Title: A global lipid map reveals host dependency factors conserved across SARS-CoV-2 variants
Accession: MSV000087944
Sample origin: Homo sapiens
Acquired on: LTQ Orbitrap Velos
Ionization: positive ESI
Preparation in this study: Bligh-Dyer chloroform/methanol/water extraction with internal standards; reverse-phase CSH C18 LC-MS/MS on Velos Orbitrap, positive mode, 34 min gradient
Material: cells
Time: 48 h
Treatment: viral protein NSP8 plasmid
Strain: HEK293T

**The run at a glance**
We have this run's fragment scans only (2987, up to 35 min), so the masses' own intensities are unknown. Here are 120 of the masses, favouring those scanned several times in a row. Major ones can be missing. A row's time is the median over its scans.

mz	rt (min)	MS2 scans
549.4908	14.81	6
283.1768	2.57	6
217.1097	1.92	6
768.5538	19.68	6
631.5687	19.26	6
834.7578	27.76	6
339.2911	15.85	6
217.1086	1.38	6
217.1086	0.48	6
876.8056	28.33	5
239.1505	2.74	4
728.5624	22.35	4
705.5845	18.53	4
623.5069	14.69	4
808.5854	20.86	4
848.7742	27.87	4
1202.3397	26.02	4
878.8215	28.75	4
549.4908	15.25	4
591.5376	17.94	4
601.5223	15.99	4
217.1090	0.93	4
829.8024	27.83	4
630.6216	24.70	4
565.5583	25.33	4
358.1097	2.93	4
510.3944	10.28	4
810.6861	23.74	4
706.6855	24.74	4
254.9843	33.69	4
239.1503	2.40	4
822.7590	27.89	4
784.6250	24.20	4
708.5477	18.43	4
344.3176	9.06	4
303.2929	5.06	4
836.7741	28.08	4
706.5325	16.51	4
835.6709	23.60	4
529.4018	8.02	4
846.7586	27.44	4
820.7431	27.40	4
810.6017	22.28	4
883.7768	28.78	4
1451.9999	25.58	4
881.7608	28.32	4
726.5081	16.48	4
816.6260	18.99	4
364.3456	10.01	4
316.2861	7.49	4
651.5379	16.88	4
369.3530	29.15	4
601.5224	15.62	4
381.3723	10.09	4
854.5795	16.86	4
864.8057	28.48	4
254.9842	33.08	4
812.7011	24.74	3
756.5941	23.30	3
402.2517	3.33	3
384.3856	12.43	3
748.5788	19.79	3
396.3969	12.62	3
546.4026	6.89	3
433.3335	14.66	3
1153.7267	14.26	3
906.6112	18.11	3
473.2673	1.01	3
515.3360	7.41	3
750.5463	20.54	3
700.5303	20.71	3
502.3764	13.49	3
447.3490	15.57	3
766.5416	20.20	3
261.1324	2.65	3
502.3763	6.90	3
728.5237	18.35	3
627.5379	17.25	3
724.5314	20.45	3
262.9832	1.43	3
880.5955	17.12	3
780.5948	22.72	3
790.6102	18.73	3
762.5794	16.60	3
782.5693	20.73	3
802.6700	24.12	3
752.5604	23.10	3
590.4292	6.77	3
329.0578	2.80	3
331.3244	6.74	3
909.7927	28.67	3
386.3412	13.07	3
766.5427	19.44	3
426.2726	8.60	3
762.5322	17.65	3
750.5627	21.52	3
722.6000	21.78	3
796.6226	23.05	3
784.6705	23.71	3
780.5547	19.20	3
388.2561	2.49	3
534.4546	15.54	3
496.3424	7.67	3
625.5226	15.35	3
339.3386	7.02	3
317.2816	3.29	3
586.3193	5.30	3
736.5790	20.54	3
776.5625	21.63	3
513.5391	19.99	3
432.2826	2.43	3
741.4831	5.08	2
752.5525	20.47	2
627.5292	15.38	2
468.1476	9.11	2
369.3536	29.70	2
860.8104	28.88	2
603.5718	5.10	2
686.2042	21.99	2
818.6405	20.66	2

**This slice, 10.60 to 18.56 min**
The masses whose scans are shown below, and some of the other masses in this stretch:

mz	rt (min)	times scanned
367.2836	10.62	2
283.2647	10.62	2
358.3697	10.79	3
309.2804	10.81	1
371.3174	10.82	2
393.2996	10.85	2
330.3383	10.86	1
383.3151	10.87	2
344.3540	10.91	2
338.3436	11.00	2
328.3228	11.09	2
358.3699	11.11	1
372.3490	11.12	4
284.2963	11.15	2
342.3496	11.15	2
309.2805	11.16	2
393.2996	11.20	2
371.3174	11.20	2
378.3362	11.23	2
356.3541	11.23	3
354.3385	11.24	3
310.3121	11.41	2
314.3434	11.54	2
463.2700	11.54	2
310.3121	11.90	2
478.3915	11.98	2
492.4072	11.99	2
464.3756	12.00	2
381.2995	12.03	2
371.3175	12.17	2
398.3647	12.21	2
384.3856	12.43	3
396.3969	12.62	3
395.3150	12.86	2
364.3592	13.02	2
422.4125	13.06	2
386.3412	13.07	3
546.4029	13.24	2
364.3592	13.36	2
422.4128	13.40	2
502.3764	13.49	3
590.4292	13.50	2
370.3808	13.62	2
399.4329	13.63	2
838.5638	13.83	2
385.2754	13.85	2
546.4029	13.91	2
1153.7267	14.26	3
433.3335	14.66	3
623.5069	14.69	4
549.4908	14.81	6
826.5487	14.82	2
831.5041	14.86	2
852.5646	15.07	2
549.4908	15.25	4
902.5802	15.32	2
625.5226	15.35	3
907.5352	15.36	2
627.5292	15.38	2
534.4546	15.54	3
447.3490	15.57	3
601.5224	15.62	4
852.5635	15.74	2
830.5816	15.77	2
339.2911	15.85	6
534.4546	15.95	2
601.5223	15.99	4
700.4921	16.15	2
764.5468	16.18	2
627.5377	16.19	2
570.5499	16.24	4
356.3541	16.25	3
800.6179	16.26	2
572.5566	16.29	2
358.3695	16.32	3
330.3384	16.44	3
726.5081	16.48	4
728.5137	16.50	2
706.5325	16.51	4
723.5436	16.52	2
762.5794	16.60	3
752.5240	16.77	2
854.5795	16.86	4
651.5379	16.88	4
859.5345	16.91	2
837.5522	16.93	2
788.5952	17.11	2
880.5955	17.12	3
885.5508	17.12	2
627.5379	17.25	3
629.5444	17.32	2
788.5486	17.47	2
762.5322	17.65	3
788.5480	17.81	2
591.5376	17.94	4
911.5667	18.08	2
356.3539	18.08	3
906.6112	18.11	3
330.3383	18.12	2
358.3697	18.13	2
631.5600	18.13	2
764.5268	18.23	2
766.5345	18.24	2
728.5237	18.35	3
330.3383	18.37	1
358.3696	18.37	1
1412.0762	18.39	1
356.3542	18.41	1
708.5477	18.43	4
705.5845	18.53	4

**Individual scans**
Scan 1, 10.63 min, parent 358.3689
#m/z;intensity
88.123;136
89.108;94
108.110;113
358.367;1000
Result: Best ion formula, uncertain: C22H48NO2+. A better scan would help confirm this.

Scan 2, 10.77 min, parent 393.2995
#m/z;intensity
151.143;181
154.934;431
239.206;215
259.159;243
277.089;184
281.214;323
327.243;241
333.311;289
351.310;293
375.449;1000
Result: Best ion formula, uncertain: C22H42NaO4+. This ion alone may not settle the call. Some main peaks are unassigned, so the spectrum may be mixed.

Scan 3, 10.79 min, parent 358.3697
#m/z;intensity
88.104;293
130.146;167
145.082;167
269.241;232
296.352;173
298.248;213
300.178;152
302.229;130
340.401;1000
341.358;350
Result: Best ion formula, uncertain: C22H48NO2+.

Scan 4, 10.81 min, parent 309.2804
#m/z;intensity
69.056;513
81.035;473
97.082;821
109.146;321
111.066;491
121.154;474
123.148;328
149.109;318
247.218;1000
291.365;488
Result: Best ion formula, uncertain: C20H37O2+. Some main peaks are unassigned, so the spectrum may be mixed.

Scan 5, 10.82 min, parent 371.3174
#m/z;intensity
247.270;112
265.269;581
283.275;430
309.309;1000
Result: The ion is C22H43O4+. A better scan would help confirm this. Some main peaks are unassigned, so the spectrum may be mixed.

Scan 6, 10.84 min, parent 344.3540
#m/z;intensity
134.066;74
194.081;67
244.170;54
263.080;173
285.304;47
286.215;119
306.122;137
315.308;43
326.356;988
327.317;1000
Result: The ion is C21H46NO2+. A better scan would help confirm this. Some main peaks are unassigned, so the spectrum may be mixed.

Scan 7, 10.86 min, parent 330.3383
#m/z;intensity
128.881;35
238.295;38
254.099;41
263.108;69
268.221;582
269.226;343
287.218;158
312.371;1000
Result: Best ion formula, uncertain: C20H44NO2+. Some main peaks are unassigned, so the spectrum may be mixed.

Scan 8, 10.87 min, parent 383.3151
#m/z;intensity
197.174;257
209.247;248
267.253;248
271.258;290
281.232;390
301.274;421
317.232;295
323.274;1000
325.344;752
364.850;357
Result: The ion is C21H44NaO4+. This ion alone may not settle the call. Some main peaks are unassigned, so the spectrum may be mixed.

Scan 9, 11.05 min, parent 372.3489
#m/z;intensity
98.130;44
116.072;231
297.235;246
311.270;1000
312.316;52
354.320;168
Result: Best ion formula, uncertain: C22H46NO3+. Some main peaks are unassigned, so the spectrum may be mixed.

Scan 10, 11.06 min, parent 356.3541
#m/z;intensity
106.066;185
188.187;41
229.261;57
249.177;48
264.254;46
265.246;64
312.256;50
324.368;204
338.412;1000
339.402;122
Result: The ion is C22H46NO2+. Some main peaks are unassigned, so the spectrum may be mixed.

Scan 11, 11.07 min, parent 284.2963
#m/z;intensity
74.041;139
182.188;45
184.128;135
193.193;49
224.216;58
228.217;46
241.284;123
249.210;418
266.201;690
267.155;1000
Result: Best ion formula, uncertain: C18H38NO+. Some main peaks are unassigned, so the spectrum may be mixed.

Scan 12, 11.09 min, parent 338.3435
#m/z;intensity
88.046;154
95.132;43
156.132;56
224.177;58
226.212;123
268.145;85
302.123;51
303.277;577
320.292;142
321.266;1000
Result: Best ion formula, uncertain: C22H44NO+. A better scan would help confirm this. Some main peaks are unassigned, so the spectrum may be mixed.

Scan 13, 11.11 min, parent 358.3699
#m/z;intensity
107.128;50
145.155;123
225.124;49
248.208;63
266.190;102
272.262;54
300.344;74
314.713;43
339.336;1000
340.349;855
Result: The ion is C22H48NO2+. A better scan would help confirm this.

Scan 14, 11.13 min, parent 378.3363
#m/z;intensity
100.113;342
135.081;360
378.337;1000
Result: Best ion formula, uncertain: C22H45NNaO2+. This ion alone may not settle the call.

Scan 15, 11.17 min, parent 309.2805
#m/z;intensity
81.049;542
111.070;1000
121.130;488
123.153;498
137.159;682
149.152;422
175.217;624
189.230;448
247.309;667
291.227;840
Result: Best ion formula, uncertain: C20H37O2+. Some main peaks are unassigned, so the spectrum may be mixed.

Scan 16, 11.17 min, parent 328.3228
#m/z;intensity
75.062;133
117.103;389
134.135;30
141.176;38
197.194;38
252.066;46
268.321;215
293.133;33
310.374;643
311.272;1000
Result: The ion is C20H42NO2+. Some main peaks are unassigned, so the spectrum may be mixed.

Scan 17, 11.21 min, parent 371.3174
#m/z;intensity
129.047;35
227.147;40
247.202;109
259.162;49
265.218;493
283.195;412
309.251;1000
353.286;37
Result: The ion is C22H43O4+. A better scan would help confirm this. Some main peaks are unassigned, so the spectrum may be mixed.

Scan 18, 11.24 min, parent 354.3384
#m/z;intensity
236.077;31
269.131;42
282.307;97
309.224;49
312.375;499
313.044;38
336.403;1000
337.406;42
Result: Best ion formula, uncertain: C22H44NO2+. A better scan would help confirm this. Some main peaks are unassigned, so the spectrum may be mixed.

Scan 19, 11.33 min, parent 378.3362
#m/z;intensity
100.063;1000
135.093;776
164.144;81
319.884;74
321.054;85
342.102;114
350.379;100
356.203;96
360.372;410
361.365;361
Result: Best ion formula, uncertain: C22H45NNaO2+. This ion alone may not settle the call. Some main peaks are unassigned, so the spectrum may be mixed.

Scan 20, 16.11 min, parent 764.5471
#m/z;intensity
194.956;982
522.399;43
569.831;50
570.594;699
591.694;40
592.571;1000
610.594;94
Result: Best ion formula, uncertain: C40H79NO10P+. A better scan would help confirm this.

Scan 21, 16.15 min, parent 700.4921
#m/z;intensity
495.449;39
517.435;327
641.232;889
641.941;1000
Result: Best ion formula, uncertain: C36H72NNaO8P+. Some main peaks are unassigned, so the spectrum may be mixed.

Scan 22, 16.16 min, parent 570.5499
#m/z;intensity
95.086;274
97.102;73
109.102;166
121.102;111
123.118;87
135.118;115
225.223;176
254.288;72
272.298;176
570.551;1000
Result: Fragments with one fitting formula: 135.118 C10H15+, 123.118 C9H15+, 121.102 C9H13+, 109.102 C8H13+, 97.102 C7H13+, 95.086 C7H11+.

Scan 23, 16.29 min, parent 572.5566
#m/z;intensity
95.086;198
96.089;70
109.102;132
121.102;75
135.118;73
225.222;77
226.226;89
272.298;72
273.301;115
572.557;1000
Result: Fragments with one fitting formula: 135.118 C10H15+, 121.102 C9H13+, 109.102 C8H13+, 95.086 C7H11+.

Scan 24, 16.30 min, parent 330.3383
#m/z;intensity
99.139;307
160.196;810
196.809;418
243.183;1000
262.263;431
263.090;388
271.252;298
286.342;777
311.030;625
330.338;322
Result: The ion is C20H44NO2+. A better scan would help confirm this. Some main peaks are unassigned, so the spectrum may be mixed.

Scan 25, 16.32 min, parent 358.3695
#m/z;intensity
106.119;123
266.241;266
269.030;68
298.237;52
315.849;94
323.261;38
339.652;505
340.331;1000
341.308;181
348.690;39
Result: Best ion formula, uncertain: C22H48NO2+.

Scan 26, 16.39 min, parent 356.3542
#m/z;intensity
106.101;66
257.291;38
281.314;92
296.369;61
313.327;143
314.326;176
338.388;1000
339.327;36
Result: The ion is C22H46NO2+. Some main peaks are unassigned, so the spectrum may be mixed.

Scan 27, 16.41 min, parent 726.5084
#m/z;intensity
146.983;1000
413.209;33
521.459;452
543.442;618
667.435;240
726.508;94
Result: Likely formula C38H74NO8P ([M+Na]+, ion C38H74NNaO8P+). Confidence 0.87. Class: Glycerophospholipids.
Peak assignments: 146.983 = C2H5NaO4P+; 521.459 = C33H61O4+; 543.442 = C33H60NaO4+; 667.435 = C35H65NaO8P+ loss of C3H9N; 726.508 = C38H74NNaO8P+ (precursor)

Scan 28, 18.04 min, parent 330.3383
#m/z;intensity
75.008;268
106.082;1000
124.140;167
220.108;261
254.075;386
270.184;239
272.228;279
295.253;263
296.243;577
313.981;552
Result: Best ion formula, uncertain: C20H44NO2+. Some main peaks are unassigned, so the spectrum may be mixed.

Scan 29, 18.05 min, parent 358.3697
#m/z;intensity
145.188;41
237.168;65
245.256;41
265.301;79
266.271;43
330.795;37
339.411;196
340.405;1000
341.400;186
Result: Best ion formula, uncertain: C22H48NO2+.

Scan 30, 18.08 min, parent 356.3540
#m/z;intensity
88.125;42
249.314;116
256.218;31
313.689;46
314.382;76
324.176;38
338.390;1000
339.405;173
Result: The ion is C22H46NO2+. A better scan would help confirm this. Some main peaks are unassigned, so the spectrum may be mixed.

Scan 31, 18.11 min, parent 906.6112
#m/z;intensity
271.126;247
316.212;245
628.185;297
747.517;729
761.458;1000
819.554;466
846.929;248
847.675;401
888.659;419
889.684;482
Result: Best ion formula, uncertain: C47H89NO13P+. A better scan would help confirm this.

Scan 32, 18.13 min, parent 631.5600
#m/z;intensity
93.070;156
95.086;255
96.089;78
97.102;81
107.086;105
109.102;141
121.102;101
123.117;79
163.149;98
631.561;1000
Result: Fragments with one fitting formula: 163.149 C12H19+, 123.117 C9H15+, 121.102 C9H13+, 109.102 C8H13+, 107.086 C8H11+, 97.102 C7H13+, 95.086 C7H11+, 93.070 C7H9+. Formula candidates: C43H71N2O+ 0.09.

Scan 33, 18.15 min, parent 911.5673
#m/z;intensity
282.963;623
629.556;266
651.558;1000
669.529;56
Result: Likely formula C47H85O13P ([M+Na]+, ion C47H85NaO13P+). A better scan would help confirm this. Confidence 0.76.
Peak assignments: 282.963 = C8H5NaO8P+; 629.556 = C41H73O4+; 669.529 = C46H69O3+

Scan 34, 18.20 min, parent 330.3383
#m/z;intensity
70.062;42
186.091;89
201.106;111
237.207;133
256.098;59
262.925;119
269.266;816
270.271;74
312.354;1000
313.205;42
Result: Likely formula C20H40O2 ([M+NH4]+, ion C20H44NO2+). Some main peaks are unassigned, so the spectrum may be mixed.

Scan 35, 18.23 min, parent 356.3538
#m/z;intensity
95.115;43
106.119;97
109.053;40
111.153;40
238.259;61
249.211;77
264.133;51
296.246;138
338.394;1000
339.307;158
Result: Best ion formula, uncertain: C22H46NO2+. Some main peaks are unassigned, so the spectrum may be mixed.

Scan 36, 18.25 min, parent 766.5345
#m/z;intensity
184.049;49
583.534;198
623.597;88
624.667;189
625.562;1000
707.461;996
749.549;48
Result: Best ion formula, uncertain: C43H75NO8P+. The selected precursor is its M+2 isotope peak.

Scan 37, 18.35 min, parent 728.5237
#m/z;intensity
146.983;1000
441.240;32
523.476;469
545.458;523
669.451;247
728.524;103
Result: Likely formula C38H76NO8P ([M+Na]+, ion C38H76NNaO8P+). Confidence 0.90. Class: Glycerophospholipids.
Peak assignments: 146.983 = C2H5NaO4P+; 523.476 = C33H63O4+; 669.451 = C35H67NaO8P+ loss of C3H9N; 728.524 = C38H76NNaO8P+ (precursor)

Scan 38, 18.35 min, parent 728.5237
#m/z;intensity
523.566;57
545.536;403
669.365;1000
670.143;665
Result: The ion is C38H76NNaO8P+. A better scan would help confirm this. Some main peaks are unassigned, so the spectrum may be mixed.

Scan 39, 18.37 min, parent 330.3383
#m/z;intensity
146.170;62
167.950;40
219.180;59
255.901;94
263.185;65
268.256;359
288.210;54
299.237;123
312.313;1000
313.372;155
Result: Best ion formula, uncertain: C20H44NO2+. Some main peaks are unassigned, so the spectrum may be mixed.

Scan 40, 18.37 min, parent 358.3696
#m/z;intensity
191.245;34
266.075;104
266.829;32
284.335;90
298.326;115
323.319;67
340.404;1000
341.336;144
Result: The ion is C22H48NO2+.

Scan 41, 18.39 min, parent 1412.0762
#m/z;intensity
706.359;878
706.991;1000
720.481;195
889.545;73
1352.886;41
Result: Best ion formula, uncertain: C76H153N2O16P2+. This ion alone may not settle the call. Some main peaks are unassigned, so the spectrum may be mixed.

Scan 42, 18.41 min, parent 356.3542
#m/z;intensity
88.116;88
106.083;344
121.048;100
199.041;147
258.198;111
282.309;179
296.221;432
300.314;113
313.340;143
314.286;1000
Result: Best ion formula, uncertain: C22H46NO2+. Some main peaks are unassigned, so the spectrum may be mixed.

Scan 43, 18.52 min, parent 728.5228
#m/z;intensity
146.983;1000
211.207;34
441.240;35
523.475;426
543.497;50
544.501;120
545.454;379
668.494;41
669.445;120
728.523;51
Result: Likely formula C38H76NO8P ([M+Na]+, ion C38H76NNaO8P+). Confidence 0.90. Class: Glycerophospholipids.
Peak assignments: 146.983 = C2H5NaO4P+; 523.475 = C33H63O4+; 728.523 = C38H76NNaO8P+ (precursor)

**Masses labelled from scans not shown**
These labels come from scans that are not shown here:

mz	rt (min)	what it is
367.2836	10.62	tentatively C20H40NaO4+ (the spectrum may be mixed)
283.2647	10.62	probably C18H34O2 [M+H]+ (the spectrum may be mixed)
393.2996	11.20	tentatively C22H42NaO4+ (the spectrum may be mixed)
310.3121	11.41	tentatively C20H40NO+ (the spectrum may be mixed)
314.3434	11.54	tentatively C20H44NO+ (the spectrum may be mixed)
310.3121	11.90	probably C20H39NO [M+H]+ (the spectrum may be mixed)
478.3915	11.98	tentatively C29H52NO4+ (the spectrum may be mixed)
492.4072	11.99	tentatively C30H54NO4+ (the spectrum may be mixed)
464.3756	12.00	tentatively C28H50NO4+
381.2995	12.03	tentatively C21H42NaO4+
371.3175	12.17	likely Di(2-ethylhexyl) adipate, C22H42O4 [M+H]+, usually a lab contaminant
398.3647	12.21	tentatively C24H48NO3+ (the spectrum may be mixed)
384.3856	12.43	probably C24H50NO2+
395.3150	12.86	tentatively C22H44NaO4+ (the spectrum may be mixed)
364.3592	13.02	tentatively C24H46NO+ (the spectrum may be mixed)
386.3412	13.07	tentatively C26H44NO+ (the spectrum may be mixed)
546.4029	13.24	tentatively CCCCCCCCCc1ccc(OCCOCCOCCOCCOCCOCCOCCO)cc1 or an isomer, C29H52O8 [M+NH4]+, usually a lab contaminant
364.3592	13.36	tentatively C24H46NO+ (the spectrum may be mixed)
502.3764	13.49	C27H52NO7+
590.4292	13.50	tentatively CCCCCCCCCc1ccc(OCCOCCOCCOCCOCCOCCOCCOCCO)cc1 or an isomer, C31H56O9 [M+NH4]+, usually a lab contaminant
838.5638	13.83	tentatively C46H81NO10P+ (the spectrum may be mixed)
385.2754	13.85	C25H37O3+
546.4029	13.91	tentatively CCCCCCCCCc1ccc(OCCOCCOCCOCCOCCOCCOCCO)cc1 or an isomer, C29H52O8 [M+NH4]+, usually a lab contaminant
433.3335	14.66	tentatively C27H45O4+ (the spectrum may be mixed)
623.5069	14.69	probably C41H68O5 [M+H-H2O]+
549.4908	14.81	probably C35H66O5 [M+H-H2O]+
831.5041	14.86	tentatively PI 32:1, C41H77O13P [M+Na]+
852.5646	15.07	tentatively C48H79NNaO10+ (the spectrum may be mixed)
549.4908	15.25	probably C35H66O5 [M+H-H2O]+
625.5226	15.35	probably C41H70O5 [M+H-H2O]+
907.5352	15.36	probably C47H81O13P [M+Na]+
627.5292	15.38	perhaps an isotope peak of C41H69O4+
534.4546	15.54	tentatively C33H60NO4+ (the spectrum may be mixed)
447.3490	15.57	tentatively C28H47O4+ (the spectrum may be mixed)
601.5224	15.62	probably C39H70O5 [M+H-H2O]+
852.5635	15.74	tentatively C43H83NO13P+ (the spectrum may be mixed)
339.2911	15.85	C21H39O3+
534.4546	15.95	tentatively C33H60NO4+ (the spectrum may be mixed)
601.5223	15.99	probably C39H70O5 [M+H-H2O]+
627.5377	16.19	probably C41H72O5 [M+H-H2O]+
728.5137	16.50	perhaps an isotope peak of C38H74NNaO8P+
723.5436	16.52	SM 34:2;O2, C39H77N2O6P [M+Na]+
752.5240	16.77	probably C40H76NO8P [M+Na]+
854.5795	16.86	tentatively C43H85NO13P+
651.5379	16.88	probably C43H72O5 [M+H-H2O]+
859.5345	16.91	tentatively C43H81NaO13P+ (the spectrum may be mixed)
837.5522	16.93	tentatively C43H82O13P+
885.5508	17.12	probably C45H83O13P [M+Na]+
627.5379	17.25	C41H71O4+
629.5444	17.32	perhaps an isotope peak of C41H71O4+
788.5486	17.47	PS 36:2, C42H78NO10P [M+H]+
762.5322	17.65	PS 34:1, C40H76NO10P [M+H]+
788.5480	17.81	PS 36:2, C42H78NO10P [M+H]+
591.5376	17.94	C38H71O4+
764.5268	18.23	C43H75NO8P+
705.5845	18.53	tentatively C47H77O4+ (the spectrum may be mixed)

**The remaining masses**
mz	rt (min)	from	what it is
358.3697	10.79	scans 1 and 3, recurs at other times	tentatively C22H48NO2+ (perhaps background, or a peak's tail)
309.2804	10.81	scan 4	tentatively C20H37O2+ (the spectrum may be mixed)
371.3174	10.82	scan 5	probably C22H43O4+ (the spectrum may be mixed)
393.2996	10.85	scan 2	tentatively C22H42NaO4+ (the spectrum may be mixed)
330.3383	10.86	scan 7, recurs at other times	tentatively C20H44NO2+ (the spectrum may be mixed) (perhaps background, or a peak's tail)
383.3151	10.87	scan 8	probably C21H44NaO4+ (the spectrum may be mixed)
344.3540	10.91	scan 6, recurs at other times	probably C21H46NO2+ (the spectrum may be mixed) (perhaps background, or a peak's tail)
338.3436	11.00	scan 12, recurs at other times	tentatively C22H44NO+ (the spectrum may be mixed) (perhaps background, or a peak's tail)
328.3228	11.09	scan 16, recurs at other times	probably C20H42NO2+ (the spectrum may be mixed) (perhaps background, or a peak's tail)
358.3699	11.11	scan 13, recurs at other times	probably C22H48NO2+ (perhaps background, or a peak's tail)
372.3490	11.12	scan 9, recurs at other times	tentatively C22H46NO3+ (the spectrum may be mixed) (perhaps background, or a peak's tail)
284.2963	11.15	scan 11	tentatively C18H38NO+ (the spectrum may be mixed)
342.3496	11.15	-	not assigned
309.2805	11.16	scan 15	tentatively C20H37O2+ (the spectrum may be mixed)
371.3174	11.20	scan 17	probably C22H43O4+ (the spectrum may be mixed)
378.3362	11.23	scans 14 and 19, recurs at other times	tentatively C22H45NNaO2+ (perhaps background, or a peak's tail)
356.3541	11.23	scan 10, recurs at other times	probably C22H46NO2+ (the spectrum may be mixed) (perhaps background, or a peak's tail)
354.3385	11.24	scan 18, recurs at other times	tentatively C22H44NO2+ (the spectrum may be mixed) (perhaps background, or a peak's tail)
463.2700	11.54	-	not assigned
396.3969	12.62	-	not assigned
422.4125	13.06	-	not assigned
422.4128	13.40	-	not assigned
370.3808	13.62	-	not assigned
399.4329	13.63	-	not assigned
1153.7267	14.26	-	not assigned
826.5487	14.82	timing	probably [M+NH4]+ of the molecule that gives 831.5041 (tentatively PI 32:1)
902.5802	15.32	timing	probably [M+NH4]+ of the molecule that gives 907.5352 (C47H81O13P)
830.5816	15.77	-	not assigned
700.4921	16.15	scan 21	tentatively C36H72NNaO8P+ (the spectrum may be mixed)
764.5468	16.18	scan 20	tentatively C40H79NO10P+
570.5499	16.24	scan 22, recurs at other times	not assigned (perhaps background, or a peak's tail)
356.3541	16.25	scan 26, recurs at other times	probably C22H46NO2+ (the spectrum may be mixed) (perhaps background, or a peak's tail)
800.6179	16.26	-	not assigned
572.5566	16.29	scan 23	not assigned
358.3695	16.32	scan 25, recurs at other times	tentatively C22H48NO2+ (perhaps background, or a peak's tail)
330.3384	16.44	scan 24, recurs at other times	probably C20H44NO2+ (the spectrum may be mixed) (perhaps background, or a peak's tail)
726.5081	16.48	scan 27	probably C38H74NO8P [M+Na]+
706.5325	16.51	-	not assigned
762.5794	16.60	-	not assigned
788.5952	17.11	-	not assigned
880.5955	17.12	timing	probably [M+NH4]+ of the molecule that gives 885.5508 (C45H83O13P)
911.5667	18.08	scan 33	probably C47H85O13P [M+Na]+
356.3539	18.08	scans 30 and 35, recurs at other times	probably C22H46NO2+ (the spectrum may be mixed) (perhaps background, or a peak's tail)
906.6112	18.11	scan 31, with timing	probably [M+NH4]+ of the molecule that gives 911.5667 (C47H85O13P)
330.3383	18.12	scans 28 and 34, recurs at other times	probably C20H40O2 [M+NH4]+ (the spectrum may be mixed) (perhaps background, or a peak's tail)
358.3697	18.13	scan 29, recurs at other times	tentatively C22H48NO2+ (perhaps background, or a peak's tail)
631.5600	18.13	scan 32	not assigned
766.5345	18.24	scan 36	perhaps an isotope peak of C43H75NO8P+
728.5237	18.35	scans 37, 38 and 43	probably C38H76NO8P [M+Na]+
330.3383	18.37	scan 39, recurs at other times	tentatively C20H44NO2+ (the spectrum may be mixed) (perhaps background, or a peak's tail)
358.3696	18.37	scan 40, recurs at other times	probably C22H48NO2+ (perhaps background, or a peak's tail)
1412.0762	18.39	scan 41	tentatively C76H153N2O16P2+ (the spectrum may be mixed)
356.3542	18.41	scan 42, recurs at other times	tentatively C22H46NO2+ (the spectrum may be mixed) (perhaps background, or a peak's tail)
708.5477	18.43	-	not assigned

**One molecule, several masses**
- At 14.86 min, 2 masses probably come from one molecule, tentatively PI 32:1 (C41H77O13P): 831.5041 [M+Na]+ and 826.5487 [M+NH4]+.
- At 15.36 min, 2 masses probably come from one molecule, C47H81O13P: 907.5352 [M+Na]+ and 902.5802 [M+NH4]+.
- At 17.12 min, 2 masses probably come from one molecule, C45H83O13P: 885.5508 [M+Na]+ and 880.5955 [M+NH4]+.
- At 18.08 min, 2 masses probably come from one molecule, C47H85O13P: 911.5667 [M+Na]+ and 906.6112 [M+NH4]+.